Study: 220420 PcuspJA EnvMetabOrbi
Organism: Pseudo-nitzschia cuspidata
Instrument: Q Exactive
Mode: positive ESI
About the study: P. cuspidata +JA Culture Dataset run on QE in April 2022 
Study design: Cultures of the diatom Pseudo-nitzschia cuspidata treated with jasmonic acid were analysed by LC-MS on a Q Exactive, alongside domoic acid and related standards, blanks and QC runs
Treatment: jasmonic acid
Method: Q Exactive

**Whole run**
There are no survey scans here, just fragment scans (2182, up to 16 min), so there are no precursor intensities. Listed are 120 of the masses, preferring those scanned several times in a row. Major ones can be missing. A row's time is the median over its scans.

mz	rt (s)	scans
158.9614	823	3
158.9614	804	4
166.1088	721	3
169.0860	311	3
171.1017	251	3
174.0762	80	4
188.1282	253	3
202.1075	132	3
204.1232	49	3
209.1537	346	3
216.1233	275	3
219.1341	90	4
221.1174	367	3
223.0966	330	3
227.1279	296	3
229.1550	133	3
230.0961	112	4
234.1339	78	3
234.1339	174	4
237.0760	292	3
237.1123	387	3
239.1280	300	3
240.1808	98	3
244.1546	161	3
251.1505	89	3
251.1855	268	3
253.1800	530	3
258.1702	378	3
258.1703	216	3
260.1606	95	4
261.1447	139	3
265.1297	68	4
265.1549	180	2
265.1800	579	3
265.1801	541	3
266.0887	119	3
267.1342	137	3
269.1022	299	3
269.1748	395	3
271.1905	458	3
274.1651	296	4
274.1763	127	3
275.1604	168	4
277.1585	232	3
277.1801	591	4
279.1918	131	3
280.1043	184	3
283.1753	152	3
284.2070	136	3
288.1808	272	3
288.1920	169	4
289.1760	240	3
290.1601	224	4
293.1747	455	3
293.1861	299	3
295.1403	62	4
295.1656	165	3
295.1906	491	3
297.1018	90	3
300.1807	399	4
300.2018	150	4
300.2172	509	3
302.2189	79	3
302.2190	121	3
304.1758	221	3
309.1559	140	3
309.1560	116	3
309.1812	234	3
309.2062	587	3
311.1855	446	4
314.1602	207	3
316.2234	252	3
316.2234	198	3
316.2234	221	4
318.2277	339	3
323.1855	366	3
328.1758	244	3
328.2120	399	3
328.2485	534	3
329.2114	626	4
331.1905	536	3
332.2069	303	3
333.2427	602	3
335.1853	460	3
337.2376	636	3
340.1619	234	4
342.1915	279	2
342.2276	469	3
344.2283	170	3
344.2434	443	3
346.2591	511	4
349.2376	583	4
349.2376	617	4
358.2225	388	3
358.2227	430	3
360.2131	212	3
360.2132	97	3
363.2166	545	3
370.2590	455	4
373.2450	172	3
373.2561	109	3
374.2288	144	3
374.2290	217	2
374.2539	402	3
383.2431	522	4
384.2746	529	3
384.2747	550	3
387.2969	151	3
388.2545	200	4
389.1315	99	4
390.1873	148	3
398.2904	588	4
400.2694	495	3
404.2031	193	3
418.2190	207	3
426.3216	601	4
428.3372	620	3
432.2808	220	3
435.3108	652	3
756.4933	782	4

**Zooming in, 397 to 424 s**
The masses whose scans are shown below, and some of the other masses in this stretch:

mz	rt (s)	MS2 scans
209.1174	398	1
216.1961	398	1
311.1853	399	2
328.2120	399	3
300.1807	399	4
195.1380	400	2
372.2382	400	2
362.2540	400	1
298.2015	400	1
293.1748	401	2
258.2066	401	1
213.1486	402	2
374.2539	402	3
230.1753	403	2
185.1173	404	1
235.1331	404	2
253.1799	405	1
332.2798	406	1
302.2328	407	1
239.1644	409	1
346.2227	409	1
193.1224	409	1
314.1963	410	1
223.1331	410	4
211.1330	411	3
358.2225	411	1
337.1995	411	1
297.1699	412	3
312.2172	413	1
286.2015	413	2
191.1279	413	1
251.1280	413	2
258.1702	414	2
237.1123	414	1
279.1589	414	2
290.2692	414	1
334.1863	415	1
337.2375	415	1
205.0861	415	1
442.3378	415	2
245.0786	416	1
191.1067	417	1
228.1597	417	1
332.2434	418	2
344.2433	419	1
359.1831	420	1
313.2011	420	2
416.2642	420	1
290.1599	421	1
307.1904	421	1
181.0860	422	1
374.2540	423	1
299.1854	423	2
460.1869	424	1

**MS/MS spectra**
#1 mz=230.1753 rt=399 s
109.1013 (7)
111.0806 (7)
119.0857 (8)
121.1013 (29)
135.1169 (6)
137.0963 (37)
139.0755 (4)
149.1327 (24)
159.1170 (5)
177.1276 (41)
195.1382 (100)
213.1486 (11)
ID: C12H24NO3+; most likely C12H20O3 as [M+NH4]+. No structure assigned.
Fragment ions: 213.1486 C12H21O3+ (loss of NH3) | 195.1382 C12H19O2+ (loss of H2O + NH3) | 177.1276 C12H17O+ (loss of 2 H2O + NH3) | 159.1170 C12H15+ | 149.1327 C11H17+ | 135.1169 C10H15+ | 119.0857 C9H11+ | 111.0806 C7H11O+ | 109.1013 C8H13+

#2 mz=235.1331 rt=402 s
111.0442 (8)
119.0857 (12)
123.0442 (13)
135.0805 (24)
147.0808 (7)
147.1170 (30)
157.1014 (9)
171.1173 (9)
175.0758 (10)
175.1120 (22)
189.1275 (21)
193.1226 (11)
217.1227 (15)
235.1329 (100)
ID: Ion formula C14H19O3+; adduct and structure open.
Fragment ions: 235.1329 precursor | 217.1227 C14H17O2+ (loss of H2O) | 193.1226 C12H17O2+ (loss of C2H2O) | 189.1275 C13H17O+ (loss of CH2O2) | 175.1120 C12H15O+ (loss of C2H4O2) | 175.0758 C11H11O2+ (loss of C3H8O) | 171.1173 C13H15+ (loss of CH2O2 + H2O) | 157.1014 C12H13+ (loss of C2H6O3) | 147.1170 C11H15+ (loss of C3H4O3) | 147.0808 C10H11O+ (loss of C4H8O2) | 135.0805 C9H11O+ | 123.0442 C7H7O2+ | 119.0857 C9H11+ | 111.0442 C6H7O2+

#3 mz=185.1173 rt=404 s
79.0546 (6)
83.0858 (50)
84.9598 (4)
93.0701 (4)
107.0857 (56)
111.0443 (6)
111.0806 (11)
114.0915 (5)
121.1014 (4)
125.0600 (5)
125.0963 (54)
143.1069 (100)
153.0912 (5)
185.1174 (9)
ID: Ion formula C10H17O3+; adduct and structure open.
Fragment ions: 185.1174 precursor | 153.0912 C9H13O2+ (loss of CH4O) | 143.1069 C8H15O2+ (loss of C2H2O) | 125.0963 C8H13O+ (loss of C2H4O2) | 125.0600 C7H9O2+ (loss of C3H8O) | 111.0806 C7H11O+ (loss of C3H6O2) | 111.0443 C6H7O2+ (loss of C4H10O) | 107.0857 C8H11+ (loss of C2H6O3) | 93.0701 C7H9+ (loss of C3H8O3) | 83.0858 C6H11+ | 79.0546 C6H7+

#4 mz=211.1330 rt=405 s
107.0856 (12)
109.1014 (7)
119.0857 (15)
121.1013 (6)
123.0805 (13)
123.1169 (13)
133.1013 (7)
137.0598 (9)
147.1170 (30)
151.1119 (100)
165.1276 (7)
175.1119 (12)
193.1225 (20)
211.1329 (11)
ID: Ion formula C12H19O3+; adduct and structure open.
Fragment ions: 211.1329 precursor | 193.1225 C12H17O2+ (loss of H2O) | 175.1119 C12H15O+ (loss of 2 H2O) | 165.1276 C11H17O+ (loss of CH2O2) | 151.1119 C10H15O+ (loss of C2H4O2) | 147.1170 C11H15+ (loss of CH2O2 + H2O) | 137.0598 C8H9O2+ (loss of C4H10O) | 123.1169 C9H15+ (loss of C3H4O3) | 119.0857 C9H11+ (loss of C3H8O3) | 109.1014 C8H13+ | 107.0856 C8H11+

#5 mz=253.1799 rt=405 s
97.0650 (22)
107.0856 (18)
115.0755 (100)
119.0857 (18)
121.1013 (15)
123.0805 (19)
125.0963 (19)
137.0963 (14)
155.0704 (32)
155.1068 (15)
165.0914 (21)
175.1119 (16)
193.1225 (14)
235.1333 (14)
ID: Ion formula C15H25O3+; adduct and structure open.
Fragment ions: 193.1225 C12H17O2+ (loss of C3H8O) | 175.1119 C12H15O+ | 165.0914 C10H13O2+ (loss of C5H12O) | 155.1068 C9H15O2+ (loss of C6H10O) | 155.0704 C8H11O3+ (loss of C7H14) | 125.0963 C8H13O+ | 119.0857 C9H11+ | 115.0755 C6H11O2+ | 107.0856 C8H11+ | 97.0650 C6H9O+

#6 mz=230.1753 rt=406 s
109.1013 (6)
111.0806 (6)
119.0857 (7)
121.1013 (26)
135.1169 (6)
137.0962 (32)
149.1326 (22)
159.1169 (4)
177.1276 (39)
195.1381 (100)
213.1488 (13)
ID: C12H24NO3+; most likely C12H20O3 as [M+NH4]+. No structure assigned.
Fragment ions: 213.1488 C12H21O3+ (loss of NH3) | 195.1381 C12H19O2+ (loss of H2O + NH3) | 177.1276 C12H17O+ (loss of 2 H2O + NH3) | 159.1169 C12H15+ | 149.1326 C11H17+ | 135.1169 C10H15+ | 119.0857 C9H11+ | 111.0806 C7H11O+ | 109.1013 C8H13+

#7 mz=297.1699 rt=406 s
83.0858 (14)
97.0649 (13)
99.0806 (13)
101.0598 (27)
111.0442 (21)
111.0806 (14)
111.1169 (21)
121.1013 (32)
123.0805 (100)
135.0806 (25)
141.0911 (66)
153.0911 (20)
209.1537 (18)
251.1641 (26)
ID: Ion formula C16H25O5+; adduct and structure open.
Fragment ions: 251.1641 C15H23O3+ (loss of CH2O2) | 209.1537 C13H21O2+ (loss of C3H4O3) | 153.0911 C9H13O2+ | 141.0911 C8H13O2+ | 135.0806 C9H11O+ | 111.1169 C8H15+ | 111.0806 C7H11O+ | 111.0442 C6H7O2+ | 101.0598 C5H9O2+ | 99.0806 C6H11O+ | 97.0649 C6H9O+ | 83.0858 C6H11+

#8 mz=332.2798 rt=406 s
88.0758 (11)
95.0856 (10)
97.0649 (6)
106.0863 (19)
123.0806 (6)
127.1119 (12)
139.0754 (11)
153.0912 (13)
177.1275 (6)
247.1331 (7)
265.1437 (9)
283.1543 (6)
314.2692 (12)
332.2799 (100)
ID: Ion formula probably C18H38NO4+.
Fragment ions: 332.2799 precursor | 314.2692 C18H36NO3+ (loss of H2O) | 177.1275 C12H17O+ | 153.0912 C9H13O2+ | 139.0754 C8H11O2+ | 127.1119 C8H15O+ | 106.0863 C4H12NO2+ | 97.0649 C6H9O+ | 95.0856 C7H11+ | 88.0758 C4H10NO+

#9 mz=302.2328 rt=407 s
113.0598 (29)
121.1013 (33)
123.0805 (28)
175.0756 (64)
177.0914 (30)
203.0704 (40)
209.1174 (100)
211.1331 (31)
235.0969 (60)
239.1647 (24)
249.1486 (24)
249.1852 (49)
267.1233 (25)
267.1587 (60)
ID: C16H32NO4+; most likely C16H28O4 as [M+NH4]+. No structure assigned. Much of the strong signal is not assigned to this ion.

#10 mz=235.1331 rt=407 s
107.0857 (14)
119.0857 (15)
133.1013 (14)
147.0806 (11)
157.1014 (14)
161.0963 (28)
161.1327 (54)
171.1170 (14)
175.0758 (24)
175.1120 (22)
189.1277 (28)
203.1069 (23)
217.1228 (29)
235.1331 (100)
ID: Ion formula C14H19O3+; adduct and structure open.
Fragment ions: 235.1331 precursor | 217.1228 C14H17O2+ (loss of H2O) | 203.1069 C13H15O2+ (loss of CH4O) | 189.1277 C13H17O+ (loss of CH2O2) | 175.1120 C12H15O+ (loss of C2H4O2) | 175.0758 C11H11O2+ (loss of C3H8O) | 171.1170 C13H15+ (loss of CH2O2 + H2O) | 161.1327 C12H17+ (loss of C2H2O3) | 161.0963 C11H13O+ (loss of C3H6O2) | 157.1014 C12H13+ (loss of C2H6O3) | 147.0806 C10H11O+ (loss of C4H8O2) | 119.0857 C9H11+ | 107.0857 C8H11+

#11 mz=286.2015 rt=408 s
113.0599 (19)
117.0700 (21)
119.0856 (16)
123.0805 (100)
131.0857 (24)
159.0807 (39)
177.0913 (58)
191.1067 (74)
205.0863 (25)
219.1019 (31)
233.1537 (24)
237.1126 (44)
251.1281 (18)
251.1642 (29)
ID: C15H28NO4+; most likely C15H24O4 as [M+NH4]+. No structure assigned.
Fragment ions: 251.1642 C15H23O3+ (loss of H2O + NH3) | 233.1537 C15H21O2+ (loss of 2 H2O + NH3) | 191.1067 C12H15O2+ | 131.0857 C10H11+ | 119.0856 C9H11+ | 117.0700 C9H9+ | 113.0599 C6H9O2+

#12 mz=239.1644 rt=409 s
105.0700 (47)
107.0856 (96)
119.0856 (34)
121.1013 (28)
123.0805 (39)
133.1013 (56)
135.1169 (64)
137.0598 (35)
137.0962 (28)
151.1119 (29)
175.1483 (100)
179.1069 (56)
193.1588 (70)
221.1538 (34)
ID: Ion formula C14H23O3+; adduct and structure open.
Fragment ions: 221.1538 C14H21O2+ (loss of H2O) | 193.1588 C13H21O+ (loss of CH2O2) | 179.1069 C11H15O2+ (loss of C3H8O) | 175.1483 C13H19+ (loss of CH2O2 + H2O) | 151.1119 C10H15O+ (loss of C4H8O2) | 137.0598 C8H9O2+ | 135.1169 C10H15+ | 119.0856 C9H11+ | 107.0856 C8H11+ | 105.0700 C8H9+

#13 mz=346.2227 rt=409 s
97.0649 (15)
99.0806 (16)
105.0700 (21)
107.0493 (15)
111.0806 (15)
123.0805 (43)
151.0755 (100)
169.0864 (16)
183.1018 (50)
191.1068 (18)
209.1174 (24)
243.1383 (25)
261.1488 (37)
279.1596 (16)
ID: C17H32NO6+; most likely C17H28O6 as [M+NH4]+. No structure assigned.
Fragment ions: 279.1596 C16H23O4+ | 261.1488 C16H21O3+ | 243.1383 C16H19O2+ | 183.1018 C10H15O3+ | 169.0864 C9H13O3+ | 151.0755 C9H11O2+ | 111.0806 C7H11O+ | 107.0493 C7H7O+ | 105.0700 C8H9+ | 99.0806 C6H11O+ | 97.0649 C6H9O+

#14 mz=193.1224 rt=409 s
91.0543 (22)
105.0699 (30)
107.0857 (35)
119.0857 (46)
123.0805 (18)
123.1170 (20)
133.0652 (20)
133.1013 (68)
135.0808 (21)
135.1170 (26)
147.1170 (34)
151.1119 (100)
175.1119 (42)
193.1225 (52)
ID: Ion formula C12H17O2+; adduct and structure open.
Fragment ions: 193.1225 precursor | 175.1119 C12H15O+ (loss of H2O) | 151.1119 C10H15O+ (loss of C2H2O) | 147.1170 C11H15+ (loss of CH2O2) | 135.1170 C10H15+ (loss of C2H2O2) | 135.0808 C9H11O+ (loss of C3H6O) | 133.0652 C9H9O+ (loss of C3H8O) | 123.1170 C9H15+ (loss of C3H2O2) | 119.0857 C9H11+ (loss of C3H6O2) | 107.0857 C8H11+ (loss of C4H6O2) | 105.0699 C8H9+ (loss of C4H8O2) | 91.0543 C7H7+

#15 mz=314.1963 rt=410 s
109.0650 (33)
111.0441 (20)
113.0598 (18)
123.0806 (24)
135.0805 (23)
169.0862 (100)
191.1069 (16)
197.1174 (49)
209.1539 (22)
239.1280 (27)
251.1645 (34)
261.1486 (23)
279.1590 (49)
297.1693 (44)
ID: C16H28NO5+; most likely C16H24O5 as [M+NH4]+. No structure assigned.
Fragment ions: 297.1693 C16H25O5+ (loss of NH3) | 279.1590 C16H23O4+ (loss of H2O + NH3) | 261.1486 C16H21O3+ (loss of 2 H2O + NH3) | 251.1645 C15H23O3+ (loss of CH5NO2) | 239.1280 C13H19O4+ (loss of C3H9NO) | 209.1539 C13H21O2+ | 197.1174 C11H17O3+ | 169.0862 C9H13O3+ | 135.0805 C9H11O+ | 113.0598 C6H9O2+ | 111.0441 C6H7O2+ | 109.0650 C7H9O+

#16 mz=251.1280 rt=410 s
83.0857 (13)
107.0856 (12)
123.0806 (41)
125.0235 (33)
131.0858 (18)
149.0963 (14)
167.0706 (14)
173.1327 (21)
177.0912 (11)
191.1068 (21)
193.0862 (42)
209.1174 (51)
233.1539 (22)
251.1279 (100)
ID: Ion formula C14H19O4+; adduct and structure open.
Fragment ions: 251.1279 precursor | 209.1174 C12H17O3+ (loss of C2H2O) | 193.0862 C11H13O3+ (loss of C3H6O) | 191.1068 C12H15O2+ (loss of C2H4O2) | 177.0912 C11H13O2+ (loss of C3H6O2) | 173.1327 C13H17+ (loss of CH2O4) | 167.0706 C9H11O3+ (loss of C5H8O) | 149.0963 C10H13O+ | 131.0858 C10H11+ | 125.0235 C6H5O3+ | 107.0856 C8H11+ | 83.0857 C6H11+

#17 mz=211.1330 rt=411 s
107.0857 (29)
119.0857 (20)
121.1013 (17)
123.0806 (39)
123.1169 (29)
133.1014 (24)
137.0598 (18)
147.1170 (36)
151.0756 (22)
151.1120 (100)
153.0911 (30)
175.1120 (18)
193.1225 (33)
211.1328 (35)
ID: Ion formula C12H19O3+; adduct and structure open.
Fragment ions: 211.1328 precursor | 193.1225 C12H17O2+ (loss of H2O) | 175.1120 C12H15O+ (loss of 2 H2O) | 153.0911 C9H13O2+ (loss of C3H6O) | 151.1120 C10H15O+ (loss of C2H4O2) | 151.0756 C9H11O2+ (loss of C3H8O) | 147.1170 C11H15+ (loss of CH2O2 + H2O) | 137.0598 C8H9O2+ (loss of C4H10O) | 123.1169 C9H15+ (loss of C3H4O3) | 119.0857 C9H11+ (loss of C3H8O3) | 107.0857 C8H11+

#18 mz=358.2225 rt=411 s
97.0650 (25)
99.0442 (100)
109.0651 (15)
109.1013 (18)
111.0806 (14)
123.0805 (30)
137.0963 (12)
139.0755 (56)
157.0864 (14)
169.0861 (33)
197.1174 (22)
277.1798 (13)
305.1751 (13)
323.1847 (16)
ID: C18H32NO6+; most likely C18H28O6 as [M+NH4]+. No structure assigned.
Fragment ions: 323.1847 C18H27O5+ (loss of H2O + NH3) | 305.1751 C18H25O4+ (loss of 2 H2O + NH3) | 277.1798 C17H25O3+ | 197.1174 C11H17O3+ | 169.0861 C9H13O3+ | 157.0864 C8H13O3+ | 139.0755 C8H11O2+ | 111.0806 C7H11O+ | 109.1013 C8H13+ | 109.0651 C7H9O+ | 99.0442 C5H7O2+ | 97.0650 C6H9O+

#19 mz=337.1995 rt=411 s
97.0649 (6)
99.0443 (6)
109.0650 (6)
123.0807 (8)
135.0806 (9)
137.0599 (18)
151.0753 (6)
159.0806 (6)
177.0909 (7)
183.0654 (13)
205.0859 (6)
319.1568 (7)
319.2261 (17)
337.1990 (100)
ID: By mass alone: 137.0599 C8H9O2+, 135.0806 C9H11O+, 109.0650 C7H9O+, 99.0443 C5H7O2+, 97.0649 C6H9O+. No formula scored well. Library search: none.

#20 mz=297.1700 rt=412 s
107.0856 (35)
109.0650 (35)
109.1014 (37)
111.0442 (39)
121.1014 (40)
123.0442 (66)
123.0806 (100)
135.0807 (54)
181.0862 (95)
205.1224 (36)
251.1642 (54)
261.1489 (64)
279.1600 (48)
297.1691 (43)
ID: Ion formula C16H25O5+; adduct and structure open.
Fragment ions: 297.1691 precursor | 279.1600 C16H23O4+ (loss of H2O) | 261.1489 C16H21O3+ (loss of 2 H2O) | 251.1642 C15H23O3+ (loss of CH2O2) | 205.1224 C13H17O2+ (loss of C3H8O3) | 181.0862 C10H13O3+ | 135.0807 C9H11O+ | 123.0442 C7H7O2+ | 111.0442 C6H7O2+ | 109.1014 C8H13+ | 109.0650 C7H9O+ | 107.0856 C8H11+

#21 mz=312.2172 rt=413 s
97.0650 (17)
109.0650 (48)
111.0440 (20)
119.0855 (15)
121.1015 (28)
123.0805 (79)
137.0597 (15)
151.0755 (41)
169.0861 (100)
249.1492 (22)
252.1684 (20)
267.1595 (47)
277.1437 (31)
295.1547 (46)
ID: Ion formula C17H30NO4+; adduct and structure open.
Fragment ions: 267.1595 C15H23O4+ (loss of C2H7N) | 249.1492 C15H21O3+ | 169.0861 C9H13O3+ | 151.0755 C9H11O2+ | 137.0597 C8H9O2+ | 119.0855 C9H11+ | 111.0440 C6H7O2+ | 109.0650 C7H9O+ | 97.0650 C6H9O+

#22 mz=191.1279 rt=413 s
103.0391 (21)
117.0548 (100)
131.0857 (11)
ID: C9H19O4+; most likely C9H18O4 as [M+H]+. No structure assigned.
Fragment ions: 117.0548 C5H9O3+ (loss of C4H10O) | 103.0391 C4H7O3+ (loss of C5H12O)

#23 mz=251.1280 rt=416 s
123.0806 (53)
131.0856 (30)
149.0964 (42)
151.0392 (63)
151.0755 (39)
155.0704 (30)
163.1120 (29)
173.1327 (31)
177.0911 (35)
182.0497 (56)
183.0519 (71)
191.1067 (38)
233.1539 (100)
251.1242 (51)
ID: Losses from the precursor: C2H4O2 to 191.1067. By mass alone: 173.1327 C13H17+, 163.1120 C11H15O+, 155.0704 C8H11O3+, 151.0755 C9H11O2+, 149.0964 C10H13O+, 131.0856 C10H11+. No formula scored well. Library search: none.

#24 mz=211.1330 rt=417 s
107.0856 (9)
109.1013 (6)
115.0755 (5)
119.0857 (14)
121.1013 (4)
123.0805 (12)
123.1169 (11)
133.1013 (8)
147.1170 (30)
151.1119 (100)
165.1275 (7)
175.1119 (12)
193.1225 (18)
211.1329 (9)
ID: Ion formula C12H19O3+; adduct and structure open.
Fragment ions: 211.1329 precursor | 193.1225 C12H17O2+ (loss of H2O) | 175.1119 C12H15O+ (loss of 2 H2O) | 165.1275 C11H17O+ (loss of CH2O2) | 151.1119 C10H15O+ (loss of C2H4O2) | 147.1170 C11H15+ (loss of CH2O2 + H2O) | 123.1169 C9H15+ (loss of C3H4O3) | 119.0857 C9H11+ (loss of C3H8O3) | 115.0755 C6H11O2+ (loss of C6H8O) | 109.1013 C8H13+ | 107.0856 C8H11+

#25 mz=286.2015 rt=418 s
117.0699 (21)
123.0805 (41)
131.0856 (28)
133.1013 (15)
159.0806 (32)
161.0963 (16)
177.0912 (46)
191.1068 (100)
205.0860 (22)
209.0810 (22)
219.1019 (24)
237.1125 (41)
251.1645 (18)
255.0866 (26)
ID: C15H28NO4+; most likely C15H24O4 as [M+NH4]+. No structure assigned.
Fragment ions: 251.1645 C15H23O3+ (loss of H2O + NH3) | 191.1068 C12H15O2+ | 131.0856 C10H11+ | 117.0699 C9H9+

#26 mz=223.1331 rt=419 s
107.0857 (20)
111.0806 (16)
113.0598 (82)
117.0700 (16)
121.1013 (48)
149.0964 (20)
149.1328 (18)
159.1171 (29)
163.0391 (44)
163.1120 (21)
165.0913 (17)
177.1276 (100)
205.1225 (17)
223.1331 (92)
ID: Ion formula C13H19O3+; adduct and structure open.
Fragment ions: 223.1331 precursor | 205.1225 C13H17O2+ (loss of H2O) | 177.1276 C12H17O+ (loss of CH2O2) | 165.0913 C10H13O2+ (loss of C3H6O) | 163.1120 C11H15O+ (loss of C2H4O2) | 159.1171 C12H15+ (loss of CH2O2 + H2O) | 149.1328 C11H17+ (loss of C2H2O3) | 149.0964 C10H13O+ (loss of C3H6O2) | 117.0700 C9H9+ | 113.0598 C6H9O2+ | 111.0806 C7H11O+ | 107.0857 C8H11+

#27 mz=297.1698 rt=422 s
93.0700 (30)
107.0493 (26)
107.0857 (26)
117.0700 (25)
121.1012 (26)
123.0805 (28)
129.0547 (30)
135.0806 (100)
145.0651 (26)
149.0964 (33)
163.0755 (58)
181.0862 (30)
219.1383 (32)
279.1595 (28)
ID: Ion formula C16H25O5+; adduct and structure open.
Fragment ions: 279.1595 C16H23O4+ (loss of H2O) | 219.1383 C14H19O2+ (loss of C2H6O3) | 181.0862 C10H13O3+ | 163.0755 C10H11O2+ | 149.0964 C10H13O+ | 145.0651 C10H9O+ | 135.0806 C9H11O+ | 129.0547 C6H9O3+ | 117.0700 C9H9+ | 107.0857 C8H11+ | 107.0493 C7H7O+ | 93.0700 C7H9+

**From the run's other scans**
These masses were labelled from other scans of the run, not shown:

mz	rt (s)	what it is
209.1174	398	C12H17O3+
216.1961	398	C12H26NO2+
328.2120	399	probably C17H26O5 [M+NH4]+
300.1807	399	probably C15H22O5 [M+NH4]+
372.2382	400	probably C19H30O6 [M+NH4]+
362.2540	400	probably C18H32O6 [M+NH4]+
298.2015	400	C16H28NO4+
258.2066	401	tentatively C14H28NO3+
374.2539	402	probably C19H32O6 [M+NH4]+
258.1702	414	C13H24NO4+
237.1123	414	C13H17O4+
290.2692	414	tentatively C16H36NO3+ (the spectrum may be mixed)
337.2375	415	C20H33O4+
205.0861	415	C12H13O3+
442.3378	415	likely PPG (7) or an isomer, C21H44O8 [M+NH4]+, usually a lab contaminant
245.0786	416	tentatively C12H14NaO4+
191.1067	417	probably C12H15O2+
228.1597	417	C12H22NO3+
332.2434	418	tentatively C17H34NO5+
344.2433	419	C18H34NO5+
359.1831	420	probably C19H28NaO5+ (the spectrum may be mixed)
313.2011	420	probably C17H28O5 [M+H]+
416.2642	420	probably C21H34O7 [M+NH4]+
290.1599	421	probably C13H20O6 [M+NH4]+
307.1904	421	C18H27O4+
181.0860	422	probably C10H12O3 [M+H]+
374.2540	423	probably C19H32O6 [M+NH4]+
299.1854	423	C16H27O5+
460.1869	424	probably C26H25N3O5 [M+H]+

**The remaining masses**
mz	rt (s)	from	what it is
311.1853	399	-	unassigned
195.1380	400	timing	probably [M+H-H2O]+ of the molecule that gives 230.1753 (C12H20O3)
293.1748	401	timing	probably [M+H-H2O]+ of the molecule that gives 328.2120 (C17H26O5)
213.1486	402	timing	probably [M+H]+ of the molecule that gives 230.1753 (C12H20O3)
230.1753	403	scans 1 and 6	probably C12H20O3 [M+NH4]+
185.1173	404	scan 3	C10H17O3+
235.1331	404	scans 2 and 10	C14H19O3+
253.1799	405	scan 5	C15H25O3+
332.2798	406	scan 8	tentatively C18H38NO4+
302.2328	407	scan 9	probably C16H28O4 [M+NH4]+ (the spectrum may be mixed)
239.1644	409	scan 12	C14H23O3+
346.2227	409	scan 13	probably C17H28O6 [M+NH4]+
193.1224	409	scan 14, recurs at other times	C12H17O2+ (perhaps background, or a peak's tail)
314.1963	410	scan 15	probably C16H24O5 [M+NH4]+
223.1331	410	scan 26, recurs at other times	C13H19O3+ (perhaps background, or a peak's tail)
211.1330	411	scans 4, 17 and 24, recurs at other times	C12H19O3+ (perhaps background, or a peak's tail)
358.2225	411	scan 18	probably C18H28O6 [M+NH4]+
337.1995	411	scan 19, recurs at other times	unassigned (perhaps background, or a peak's tail)
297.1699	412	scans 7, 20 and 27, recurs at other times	C16H25O5+ (perhaps background, or a peak's tail)
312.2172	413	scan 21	C17H30NO4+
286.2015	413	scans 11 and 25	probably C15H24O4 [M+NH4]+
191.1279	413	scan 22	probably C9H18O4 [M+H]+
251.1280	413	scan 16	C14H19O4+
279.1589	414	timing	probably [M+H-H2O]+ of the molecule that gives 314.1963 (C16H24O5)
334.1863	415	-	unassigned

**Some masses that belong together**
- At 399 s, 2 masses probably come from one molecule, C17H26O5: 328.2120 [M+NH4]+ and 293.1748 [M+H-H2O]+.
- At 403 s, 3 masses probably come from one molecule, C12H20O3: 230.1753 [M+NH4]+, 213.1486 [M+H]+ and 195.1380 [M+H-H2O]+.
- At 410 s, 2 masses probably come from one molecule, C16H24O5: 314.1963 [M+NH4]+ and 279.1589 [M+H-H2O]+.